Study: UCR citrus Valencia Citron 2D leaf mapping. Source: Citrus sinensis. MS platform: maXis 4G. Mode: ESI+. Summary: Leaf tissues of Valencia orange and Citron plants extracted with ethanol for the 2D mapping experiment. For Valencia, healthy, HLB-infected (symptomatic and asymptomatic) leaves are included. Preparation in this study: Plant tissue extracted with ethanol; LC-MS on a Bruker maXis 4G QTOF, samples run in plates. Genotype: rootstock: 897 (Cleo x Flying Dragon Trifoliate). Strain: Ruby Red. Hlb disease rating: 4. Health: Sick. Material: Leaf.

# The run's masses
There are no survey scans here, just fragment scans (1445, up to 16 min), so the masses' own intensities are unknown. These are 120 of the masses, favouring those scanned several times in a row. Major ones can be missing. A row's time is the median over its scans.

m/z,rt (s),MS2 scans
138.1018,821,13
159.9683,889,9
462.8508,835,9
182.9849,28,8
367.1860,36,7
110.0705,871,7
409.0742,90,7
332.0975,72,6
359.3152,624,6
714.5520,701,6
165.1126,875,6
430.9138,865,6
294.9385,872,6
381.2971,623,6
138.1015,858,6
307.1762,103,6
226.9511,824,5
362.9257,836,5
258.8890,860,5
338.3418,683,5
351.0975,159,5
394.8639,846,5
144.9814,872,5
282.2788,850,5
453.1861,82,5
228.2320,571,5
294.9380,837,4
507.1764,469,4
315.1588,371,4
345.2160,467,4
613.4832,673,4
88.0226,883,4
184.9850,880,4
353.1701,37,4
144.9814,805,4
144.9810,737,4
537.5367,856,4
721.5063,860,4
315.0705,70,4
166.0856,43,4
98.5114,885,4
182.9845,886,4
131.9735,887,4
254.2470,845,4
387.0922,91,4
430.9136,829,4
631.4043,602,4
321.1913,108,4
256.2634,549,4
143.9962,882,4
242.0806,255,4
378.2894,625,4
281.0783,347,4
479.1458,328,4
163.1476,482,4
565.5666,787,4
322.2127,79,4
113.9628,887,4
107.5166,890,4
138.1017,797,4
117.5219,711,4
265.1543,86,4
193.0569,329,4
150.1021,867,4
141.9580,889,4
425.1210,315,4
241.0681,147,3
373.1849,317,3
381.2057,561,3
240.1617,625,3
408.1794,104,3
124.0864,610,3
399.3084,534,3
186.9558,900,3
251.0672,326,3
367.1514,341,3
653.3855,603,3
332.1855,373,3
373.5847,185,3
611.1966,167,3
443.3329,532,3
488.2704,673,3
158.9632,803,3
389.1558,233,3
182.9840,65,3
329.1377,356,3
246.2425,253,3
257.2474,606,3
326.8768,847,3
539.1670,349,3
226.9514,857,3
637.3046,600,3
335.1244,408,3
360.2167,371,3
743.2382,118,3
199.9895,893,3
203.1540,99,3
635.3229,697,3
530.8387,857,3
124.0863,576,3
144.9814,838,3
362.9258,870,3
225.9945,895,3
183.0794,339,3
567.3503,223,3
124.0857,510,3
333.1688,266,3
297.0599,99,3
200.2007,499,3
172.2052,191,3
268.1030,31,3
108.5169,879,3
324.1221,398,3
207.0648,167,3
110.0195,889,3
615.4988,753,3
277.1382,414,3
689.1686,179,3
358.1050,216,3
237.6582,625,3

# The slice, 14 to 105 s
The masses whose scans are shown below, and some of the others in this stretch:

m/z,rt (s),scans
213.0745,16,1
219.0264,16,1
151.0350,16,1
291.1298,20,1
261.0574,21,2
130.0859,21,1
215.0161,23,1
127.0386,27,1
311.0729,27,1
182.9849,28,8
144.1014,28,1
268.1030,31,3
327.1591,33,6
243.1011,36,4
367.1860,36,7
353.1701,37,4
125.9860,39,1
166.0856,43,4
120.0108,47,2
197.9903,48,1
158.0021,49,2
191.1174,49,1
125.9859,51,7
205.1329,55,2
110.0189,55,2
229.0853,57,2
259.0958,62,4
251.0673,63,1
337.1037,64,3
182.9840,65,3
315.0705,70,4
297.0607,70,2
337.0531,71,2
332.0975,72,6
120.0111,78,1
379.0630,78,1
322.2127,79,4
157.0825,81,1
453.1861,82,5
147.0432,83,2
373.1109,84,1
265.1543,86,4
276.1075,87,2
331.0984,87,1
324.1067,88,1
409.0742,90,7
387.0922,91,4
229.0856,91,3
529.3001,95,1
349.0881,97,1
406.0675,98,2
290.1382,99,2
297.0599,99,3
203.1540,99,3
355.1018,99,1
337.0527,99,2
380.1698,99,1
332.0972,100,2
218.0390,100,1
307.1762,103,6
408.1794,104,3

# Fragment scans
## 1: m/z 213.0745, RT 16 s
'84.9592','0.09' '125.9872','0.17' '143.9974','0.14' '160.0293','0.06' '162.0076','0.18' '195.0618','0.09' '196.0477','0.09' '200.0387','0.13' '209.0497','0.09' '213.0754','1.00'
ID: Ion formula probably C6H14KN4O2+. Another ion of the same compound would help confirm this.

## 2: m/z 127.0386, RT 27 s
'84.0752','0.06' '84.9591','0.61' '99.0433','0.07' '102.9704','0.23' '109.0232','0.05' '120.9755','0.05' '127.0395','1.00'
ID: Ion formula probably C6H7O3+.

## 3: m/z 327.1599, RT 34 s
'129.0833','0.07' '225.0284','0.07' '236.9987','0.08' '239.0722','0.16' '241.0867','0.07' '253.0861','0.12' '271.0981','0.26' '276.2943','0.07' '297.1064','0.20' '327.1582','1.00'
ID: Ion formula probably C20H23O4+.

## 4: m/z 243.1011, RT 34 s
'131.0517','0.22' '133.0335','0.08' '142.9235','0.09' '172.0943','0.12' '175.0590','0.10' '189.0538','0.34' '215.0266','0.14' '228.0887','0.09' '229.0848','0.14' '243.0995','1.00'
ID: Ion formula probably C15H15O3+.

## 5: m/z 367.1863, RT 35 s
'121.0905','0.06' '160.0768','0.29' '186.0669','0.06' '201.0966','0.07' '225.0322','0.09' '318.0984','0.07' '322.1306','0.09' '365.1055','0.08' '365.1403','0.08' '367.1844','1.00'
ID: Ion formula C18H27N2O6+; adduct and structure open. A better scan would help confirm this.

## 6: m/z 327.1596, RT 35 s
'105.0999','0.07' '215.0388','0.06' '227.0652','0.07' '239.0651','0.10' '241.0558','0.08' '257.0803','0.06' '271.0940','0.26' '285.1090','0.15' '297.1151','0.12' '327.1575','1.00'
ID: Ion formula probably C20H23O4+.

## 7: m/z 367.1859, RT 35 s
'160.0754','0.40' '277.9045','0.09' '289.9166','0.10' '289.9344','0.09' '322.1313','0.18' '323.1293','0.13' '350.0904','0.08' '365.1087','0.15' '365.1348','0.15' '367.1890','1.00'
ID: Ion formula C18H27N2O6+; adduct and structure open. A better scan would help confirm this.

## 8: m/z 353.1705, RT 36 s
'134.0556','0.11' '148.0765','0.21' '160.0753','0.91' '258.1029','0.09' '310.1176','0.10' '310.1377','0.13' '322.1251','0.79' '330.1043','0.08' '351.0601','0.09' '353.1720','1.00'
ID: [M+H]+ of C17H24N2O6; a weak lead is CNCCc1c[nH]c2ccc(OC3OC(CO)C(O)C(O)C3O)cc12 or something close to it. A better scan would help confirm this.
Annotated peaks:
  353.1720 C17H25N2O6+ (precursor)
  160.0753 C10H10NO+
  148.0765 C9H10NO+

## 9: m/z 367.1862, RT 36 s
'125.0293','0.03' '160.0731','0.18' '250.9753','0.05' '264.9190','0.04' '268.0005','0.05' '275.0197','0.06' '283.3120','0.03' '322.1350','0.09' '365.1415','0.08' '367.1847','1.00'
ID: Ion formula C18H27N2O6+; adduct and structure open. A better scan would help confirm this.

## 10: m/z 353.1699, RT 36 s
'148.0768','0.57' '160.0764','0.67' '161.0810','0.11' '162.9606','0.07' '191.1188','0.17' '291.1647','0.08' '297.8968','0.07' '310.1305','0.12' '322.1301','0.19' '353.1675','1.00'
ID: [M+H]+ of C17H24N2O6; a weak lead is CNCCc1c[nH]c2ccc(OC3OC(CO)C(O)C(O)C3O)cc12 or something close to it.
Annotated peaks:
  353.1675 C17H25N2O6+ (precursor)
  322.1301 C16H20NO6+
  310.1305 C15H20NO6+
  191.1188 C11H15N2O+
  160.0764 C10H10NO+
  148.0768 C9H10NO+

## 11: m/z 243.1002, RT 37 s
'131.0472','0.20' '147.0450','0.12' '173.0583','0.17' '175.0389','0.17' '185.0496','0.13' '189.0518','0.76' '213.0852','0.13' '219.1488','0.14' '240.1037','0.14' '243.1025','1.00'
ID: Ion formula C15H15O3+; adduct and structure open. A better scan would help confirm this.

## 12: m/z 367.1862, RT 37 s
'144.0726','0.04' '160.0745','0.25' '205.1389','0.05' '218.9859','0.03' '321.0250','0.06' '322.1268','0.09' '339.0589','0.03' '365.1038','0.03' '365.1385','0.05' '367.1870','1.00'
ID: Ion C18H27N2O6+, likely [M+H]+ of C18H26N2O6; structure open. A better scan would help confirm this.
Annotated peaks:
  367.1870 C18H27N2O6+ (precursor)
  322.1268 C16H20NO6+
  160.0745 C10H10NO+
Ranked candidates for C18H26N2O6 [M+H]+:
  CN(C)CCc1c[nH]c2ccc(OC3OC(CO)C(O)C(O)C3O)cc12 0.48
  CN(C)CCc1c[nH]c2cc(OC3OC(CO)C(O)C(O)C3O)ccc12 0.17
  other 0.35

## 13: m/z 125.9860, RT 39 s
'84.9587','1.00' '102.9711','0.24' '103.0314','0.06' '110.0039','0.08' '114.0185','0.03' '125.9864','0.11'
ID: Reads as calcium adduct ion (CaC3H4NO2+). A better scan would help confirm this.

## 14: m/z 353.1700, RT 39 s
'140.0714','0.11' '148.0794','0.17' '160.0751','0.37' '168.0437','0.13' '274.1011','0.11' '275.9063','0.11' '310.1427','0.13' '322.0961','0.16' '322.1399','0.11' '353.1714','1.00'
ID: Ion formula C17H25N2O6+; adduct and structure open. A better scan would help confirm this.

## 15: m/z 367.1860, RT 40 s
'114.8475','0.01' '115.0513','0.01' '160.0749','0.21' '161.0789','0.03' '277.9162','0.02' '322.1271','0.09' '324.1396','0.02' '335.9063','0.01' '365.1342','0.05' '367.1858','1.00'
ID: Ion C18H27N2O6+, likely [M+H]+ of C18H26N2O6; structure open. A better scan would help confirm this.
Annotated peaks:
  367.1858 C18H27N2O6+ (precursor)
  322.1271 C16H20NO6+
  160.0749 C10H10NO+
  115.0513 C4H7N2O2+
Ranked candidates for C18H26N2O6 [M+H]+:
  CN(C)CCc1c[nH]c2ccc(OC3OC(CO)C(O)C(O)C3O)cc12 0.48
  CN(C)CCc1c[nH]c2cc(OC3OC(CO)C(O)C(O)C3O)ccc12 0.17
  other 0.35

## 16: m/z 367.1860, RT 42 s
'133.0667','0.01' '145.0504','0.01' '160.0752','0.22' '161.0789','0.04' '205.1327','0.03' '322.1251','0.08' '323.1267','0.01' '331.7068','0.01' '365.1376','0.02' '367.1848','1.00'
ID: Ion formula probably C18H27N2O6+. A better scan would help confirm this.
Annotated peaks:
  367.1848 C18H27N2O6+ (precursor)
  205.1327 C12H17N2O+
  160.0752 C10H10NO+
Ranked candidates for C18H26N2O6 [M+H]+:
  CN(C)CCc1c[nH]c2ccc(OC3OC(CO)C(O)C(O)C3O)cc12 0.10
  other 0.90

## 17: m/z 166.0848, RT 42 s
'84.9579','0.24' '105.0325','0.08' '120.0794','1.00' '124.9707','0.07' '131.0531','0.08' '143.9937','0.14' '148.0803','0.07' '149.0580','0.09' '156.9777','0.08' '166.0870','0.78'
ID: Likely Phenylalanine, NC(Cc1ccccc1)C(=O)O (C9H11NO2, [M+H]+).
Annotated peaks:
  166.0870 C9H12NO2+ (precursor)
  120.0794 C8H10N+ phenylalanine immonium
  105.0325 C7H5O+
Ranked candidates for C9H11NO2 [M+H]+:
  Phenylalanine, NC(Cc1ccccc1)C(=O)O 0.86
  other 0.14

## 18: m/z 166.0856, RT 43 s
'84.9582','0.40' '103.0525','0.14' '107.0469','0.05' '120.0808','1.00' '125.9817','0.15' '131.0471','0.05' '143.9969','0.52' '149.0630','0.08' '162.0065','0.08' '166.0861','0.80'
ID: Likely Phenylalanine, NC(Cc1ccccc1)C(=O)O (C9H11NO2, [M+H]+).

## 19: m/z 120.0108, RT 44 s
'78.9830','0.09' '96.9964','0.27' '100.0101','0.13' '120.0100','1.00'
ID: Ion formula probably C3H6NO2S+. A better scan would help confirm this.

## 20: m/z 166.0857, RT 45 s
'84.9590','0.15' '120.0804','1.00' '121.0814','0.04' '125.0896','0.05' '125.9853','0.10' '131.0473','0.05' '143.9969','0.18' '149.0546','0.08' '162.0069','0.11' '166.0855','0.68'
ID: Likely Phenylalanine, NC(Cc1ccccc1)C(=O)O (C9H11NO2, [M+H]+). A better scan would help confirm this.
Annotated peaks:
  166.0855 C9H12NO2+ (precursor)
  120.0804 C8H10N+ phenylalanine immonium
Ranked candidates for C9H11NO2 [M+H]+:
  Phenylalanine, NC(Cc1ccccc1)C(=O)O 0.84
  other 0.16

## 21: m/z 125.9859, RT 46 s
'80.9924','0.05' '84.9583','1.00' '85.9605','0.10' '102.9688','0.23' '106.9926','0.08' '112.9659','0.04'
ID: Reads as magnesium adduct ion (MgC3H4NOS+).

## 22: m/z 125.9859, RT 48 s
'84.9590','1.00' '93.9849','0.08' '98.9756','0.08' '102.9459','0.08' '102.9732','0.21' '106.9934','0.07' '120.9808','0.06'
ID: Reads as calcium adduct ion (CaC3H4NO2+).

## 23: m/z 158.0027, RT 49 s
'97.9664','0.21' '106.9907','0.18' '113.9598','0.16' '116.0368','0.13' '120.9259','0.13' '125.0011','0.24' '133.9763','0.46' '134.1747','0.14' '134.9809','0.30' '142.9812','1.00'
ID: Likely inorganic or metal-containing ion. A better scan would help confirm this.

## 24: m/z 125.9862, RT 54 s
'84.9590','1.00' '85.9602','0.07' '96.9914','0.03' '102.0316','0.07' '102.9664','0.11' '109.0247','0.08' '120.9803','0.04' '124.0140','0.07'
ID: Reads as calcium adduct ion (CaC3H4NO2+).

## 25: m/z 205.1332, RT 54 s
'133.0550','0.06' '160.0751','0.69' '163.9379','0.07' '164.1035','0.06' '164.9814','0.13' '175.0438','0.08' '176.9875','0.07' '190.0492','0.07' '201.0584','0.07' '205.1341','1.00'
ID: Ion formula probably C12H17N2O+.
Annotated peaks:
  205.1341 C12H17N2O+ (precursor)
  160.0751 C10H10NO+

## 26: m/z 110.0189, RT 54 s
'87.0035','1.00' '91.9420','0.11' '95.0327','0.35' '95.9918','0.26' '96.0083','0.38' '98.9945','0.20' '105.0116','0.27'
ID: Likely inorganic or metal-containing ion. A better scan would help confirm this.

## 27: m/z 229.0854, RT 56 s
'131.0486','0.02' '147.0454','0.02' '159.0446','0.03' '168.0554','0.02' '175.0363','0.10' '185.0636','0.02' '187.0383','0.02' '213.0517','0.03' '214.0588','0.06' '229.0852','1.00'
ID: Ion formula C14H13O3+; adduct and structure open.

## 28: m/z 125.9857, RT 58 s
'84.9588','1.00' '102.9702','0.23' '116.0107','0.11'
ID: Reads as calcium adduct ion (CaC3H4NO2+). A better scan would help confirm this.

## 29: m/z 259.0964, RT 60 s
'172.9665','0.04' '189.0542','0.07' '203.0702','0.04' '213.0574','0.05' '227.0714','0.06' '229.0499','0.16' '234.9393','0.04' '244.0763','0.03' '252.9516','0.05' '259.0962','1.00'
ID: Ion formula C15H15O4+; adduct and structure open.

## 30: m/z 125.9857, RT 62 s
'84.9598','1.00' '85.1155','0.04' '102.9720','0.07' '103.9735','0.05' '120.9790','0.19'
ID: Reads as calcium adduct ion (CaC3H4NO2+).

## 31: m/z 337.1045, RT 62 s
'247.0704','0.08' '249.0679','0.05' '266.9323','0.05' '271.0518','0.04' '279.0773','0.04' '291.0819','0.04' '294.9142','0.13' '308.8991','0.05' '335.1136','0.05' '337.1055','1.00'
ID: Ion formula probably C18H18NaO5+. Another ion of the same compound would help confirm this.

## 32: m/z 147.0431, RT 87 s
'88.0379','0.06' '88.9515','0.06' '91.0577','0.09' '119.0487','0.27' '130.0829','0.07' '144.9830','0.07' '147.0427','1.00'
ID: Ion formula C9H7O2+; adduct and structure open. A better scan would help confirm this.

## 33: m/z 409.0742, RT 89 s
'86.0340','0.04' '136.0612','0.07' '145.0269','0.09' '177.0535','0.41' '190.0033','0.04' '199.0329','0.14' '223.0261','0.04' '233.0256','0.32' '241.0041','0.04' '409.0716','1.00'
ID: Ion formula probably C16H18NaO11+.
Annotated peaks:
  409.0716 C16H18NaO11+ (precursor)
  233.0256 C6H10NaO8+
Ranked candidates for C16H18O11 [M+Na]+:
  O-Feruloylgalactaric acid, COc1cc(C=CC(=O)OC(C(=O)O)C(O)C(O)C(O)C(=O)O)ccc1O 0.21
  other 0.79

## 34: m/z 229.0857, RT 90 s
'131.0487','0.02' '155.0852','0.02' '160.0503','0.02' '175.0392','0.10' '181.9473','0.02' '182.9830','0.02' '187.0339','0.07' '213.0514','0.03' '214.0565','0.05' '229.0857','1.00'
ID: Ion formula C14H13O3+; adduct and structure open.

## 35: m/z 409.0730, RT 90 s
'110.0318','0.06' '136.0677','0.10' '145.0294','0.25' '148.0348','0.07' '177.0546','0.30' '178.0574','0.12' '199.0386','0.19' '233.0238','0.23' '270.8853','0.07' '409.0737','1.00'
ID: Likely O-Feruloylgalactaric acid, COc1cc(C=CC(=O)OC(C(=O)O)C(O)C(O)C(O)C(=O)O)ccc1O (C16H18O11, [M+Na]+). Likely class: Organooxygen compounds. A better scan would help confirm this.
Annotated peaks:
  409.0737 C16H18NaO11+ (precursor)
  199.0386 C12H7O3+
  177.0546 C10H9O3+ feruloyl acylium
  145.0294 C9H5O2+
Ranked candidates for C16H18O11 [M+Na]+:
  O-Feruloylgalactaric acid, COc1cc(C=CC(=O)OC(C(=O)O)C(O)C(O)C(O)C(=O)O)ccc1O 0.80
  other 0.20

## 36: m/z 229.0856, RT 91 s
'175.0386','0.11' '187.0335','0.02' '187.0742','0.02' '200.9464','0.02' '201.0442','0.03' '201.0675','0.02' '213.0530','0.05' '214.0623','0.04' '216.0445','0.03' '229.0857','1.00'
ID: Ion formula C14H13O3+; adduct and structure open.

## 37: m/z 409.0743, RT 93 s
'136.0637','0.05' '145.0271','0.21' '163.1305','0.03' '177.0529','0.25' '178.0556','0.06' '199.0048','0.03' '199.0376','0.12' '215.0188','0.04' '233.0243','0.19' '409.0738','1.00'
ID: [M+Na]+ of C16H18O11; a weak lead is O-Feruloylgalactaric acid, COc1cc(C=CC(=O)OC(C(=O)O)C(O)C(O)C(O)C(=O)O)ccc1O or something close to it.
Annotated peaks:
  409.0738 C16H18NaO11+ (precursor)
  215.0188 C8H7O7+
Ranked candidates for C16H18O11 [M+Na]+:
  O-Feruloylgalactaric acid, COc1cc(C=CC(=O)OC(C(=O)O)C(O)C(O)C(O)C(=O)O)ccc1O 0.21
  COc1cc(C=CC(=O)OC(C(O)C(=O)O)C(O)C(O)C(=O)O)ccc1O (in silico) 0.04
  other 0.75

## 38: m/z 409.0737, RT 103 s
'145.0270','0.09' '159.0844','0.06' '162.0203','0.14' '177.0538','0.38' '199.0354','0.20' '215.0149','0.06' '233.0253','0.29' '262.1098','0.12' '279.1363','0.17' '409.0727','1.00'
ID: [M+Na]+ of C16H18O11; best candidate, uncertain: O-Feruloylgalactaric acid, COc1cc(C=CC(=O)OC(C(=O)O)C(O)C(O)C(O)C(=O)O)ccc1O. Likely class: Organooxygen compounds.
Annotated peaks:
  409.0727 C16H18NaO11+ (precursor)
  233.0253 C6H10NaO8+
  215.0149 C6H8NaO7+
  199.0354 C10H8NaO3+
  177.0538 C10H9O3+
Ranked candidates for C16H18O11 [M+Na]+:
  O-Feruloylgalactaric acid, COc1cc(C=CC(=O)OC(C(=O)O)C(O)C(O)C(O)C(=O)O)ccc1O 0.52
  other 0.48

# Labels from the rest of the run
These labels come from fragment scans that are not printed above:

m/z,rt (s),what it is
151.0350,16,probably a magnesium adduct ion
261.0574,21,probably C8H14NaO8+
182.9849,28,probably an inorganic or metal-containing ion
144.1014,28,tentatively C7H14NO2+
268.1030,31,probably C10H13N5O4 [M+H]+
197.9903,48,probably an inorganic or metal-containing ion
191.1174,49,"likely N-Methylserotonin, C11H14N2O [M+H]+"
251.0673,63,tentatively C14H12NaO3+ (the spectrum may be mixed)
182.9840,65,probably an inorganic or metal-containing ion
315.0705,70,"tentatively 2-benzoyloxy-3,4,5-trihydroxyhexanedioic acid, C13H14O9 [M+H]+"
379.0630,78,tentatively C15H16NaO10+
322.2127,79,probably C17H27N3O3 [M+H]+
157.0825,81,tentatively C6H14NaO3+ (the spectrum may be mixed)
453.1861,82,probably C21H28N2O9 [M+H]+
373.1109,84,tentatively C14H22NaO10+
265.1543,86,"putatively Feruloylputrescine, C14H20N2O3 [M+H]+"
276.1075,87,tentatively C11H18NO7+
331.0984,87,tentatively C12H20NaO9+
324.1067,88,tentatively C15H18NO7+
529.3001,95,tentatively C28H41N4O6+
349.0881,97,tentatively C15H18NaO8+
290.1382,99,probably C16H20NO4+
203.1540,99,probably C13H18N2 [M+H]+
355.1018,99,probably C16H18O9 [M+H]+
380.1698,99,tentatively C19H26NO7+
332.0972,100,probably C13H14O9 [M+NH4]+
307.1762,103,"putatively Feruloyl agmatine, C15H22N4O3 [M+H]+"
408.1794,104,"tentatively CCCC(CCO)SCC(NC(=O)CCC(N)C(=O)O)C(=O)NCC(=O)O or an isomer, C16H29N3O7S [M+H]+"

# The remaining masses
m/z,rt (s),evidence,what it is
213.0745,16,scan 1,tentatively C6H14KN4O2+
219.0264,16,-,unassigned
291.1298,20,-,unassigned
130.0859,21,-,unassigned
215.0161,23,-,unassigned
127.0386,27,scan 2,tentatively C6H7O3+
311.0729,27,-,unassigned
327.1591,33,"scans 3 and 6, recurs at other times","tentatively C20H23O4+ (perhaps background, or a peak's tail)"
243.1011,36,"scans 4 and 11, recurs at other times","tentatively C15H15O3+ (perhaps background, or a peak's tail)"
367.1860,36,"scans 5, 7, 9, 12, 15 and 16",probably C18H26N2O6 [M+H]+
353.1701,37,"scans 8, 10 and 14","tentatively CNCCc1c[nH]c2ccc(OC3OC(CO)C(O)C(O)C3O)cc12 or an isomer, C17H24N2O6 [M+H]+"
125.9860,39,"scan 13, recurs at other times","probably a calcium adduct ion (perhaps background, or a peak's tail)"
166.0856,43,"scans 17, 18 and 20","likely Phenylalanine, C9H11NO2 [M+H]+"
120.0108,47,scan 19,tentatively C3H6NO2S+
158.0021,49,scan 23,probably an inorganic or metal-containing ion
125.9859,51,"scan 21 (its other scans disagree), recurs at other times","probably a magnesium adduct ion (perhaps background, or a peak's tail)"
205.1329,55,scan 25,tentatively C12H17N2O+
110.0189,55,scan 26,probably an inorganic or metal-containing ion
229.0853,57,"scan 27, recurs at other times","probably C14H13O3+ (perhaps background, or a peak's tail)"
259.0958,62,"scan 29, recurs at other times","probably C15H15O4+ (perhaps background, or a peak's tail)"
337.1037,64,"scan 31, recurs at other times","tentatively C18H18NaO5+ (perhaps background, or a peak's tail)"
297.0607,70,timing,probably [M+H-H2O]+ of the molecule that gives 315.0705 (C13H14O9)
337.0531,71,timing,probably [M+Na]+ of the molecule that gives 315.0705 (C13H14O9)
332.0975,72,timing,probably [M+NH4]+ of the molecule that gives 315.0705 (C13H14O9)
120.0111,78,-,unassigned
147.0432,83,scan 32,probably C9H7O2+
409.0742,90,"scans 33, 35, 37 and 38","likely O-Feruloylgalactaric acid, C16H18O11 [M+Na]+"
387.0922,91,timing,probably [M+H]+ of the molecule that gives 409.0742 (likely O-Feruloylgalactaric acid)
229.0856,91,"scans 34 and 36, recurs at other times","probably C14H13O3+ (perhaps background, or a peak's tail)"
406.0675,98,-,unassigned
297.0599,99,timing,probably [M+H-H2O]+ of the molecule that gives 332.0972 (C13H14O9)
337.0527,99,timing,probably [M+Na]+ of the molecule that gives 332.0972 (C13H14O9)
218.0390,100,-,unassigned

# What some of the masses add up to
- At 70 s, 4 masses probably come from one molecule, tentatively 2-benzoyloxy-3,4,5-trihydroxyhexanedioic acid (C13H14O9): 315.0705 [M+H]+, 337.0531 [M+Na]+, 332.0975 [M+NH4]+ and 297.0607 [M+H-H2O]+.
- At 90 s, 2 masses probably come from one molecule, likely O-Feruloylgalactaric acid (C16H18O11): 409.0742 [M+Na]+ and 387.0922 [M+H]+.
- At 100 s, 3 masses probably come from one molecule, C13H14O9: 332.0972 [M+NH4]+, 337.0527 [M+Na]+ and 297.0599 [M+H-H2O]+.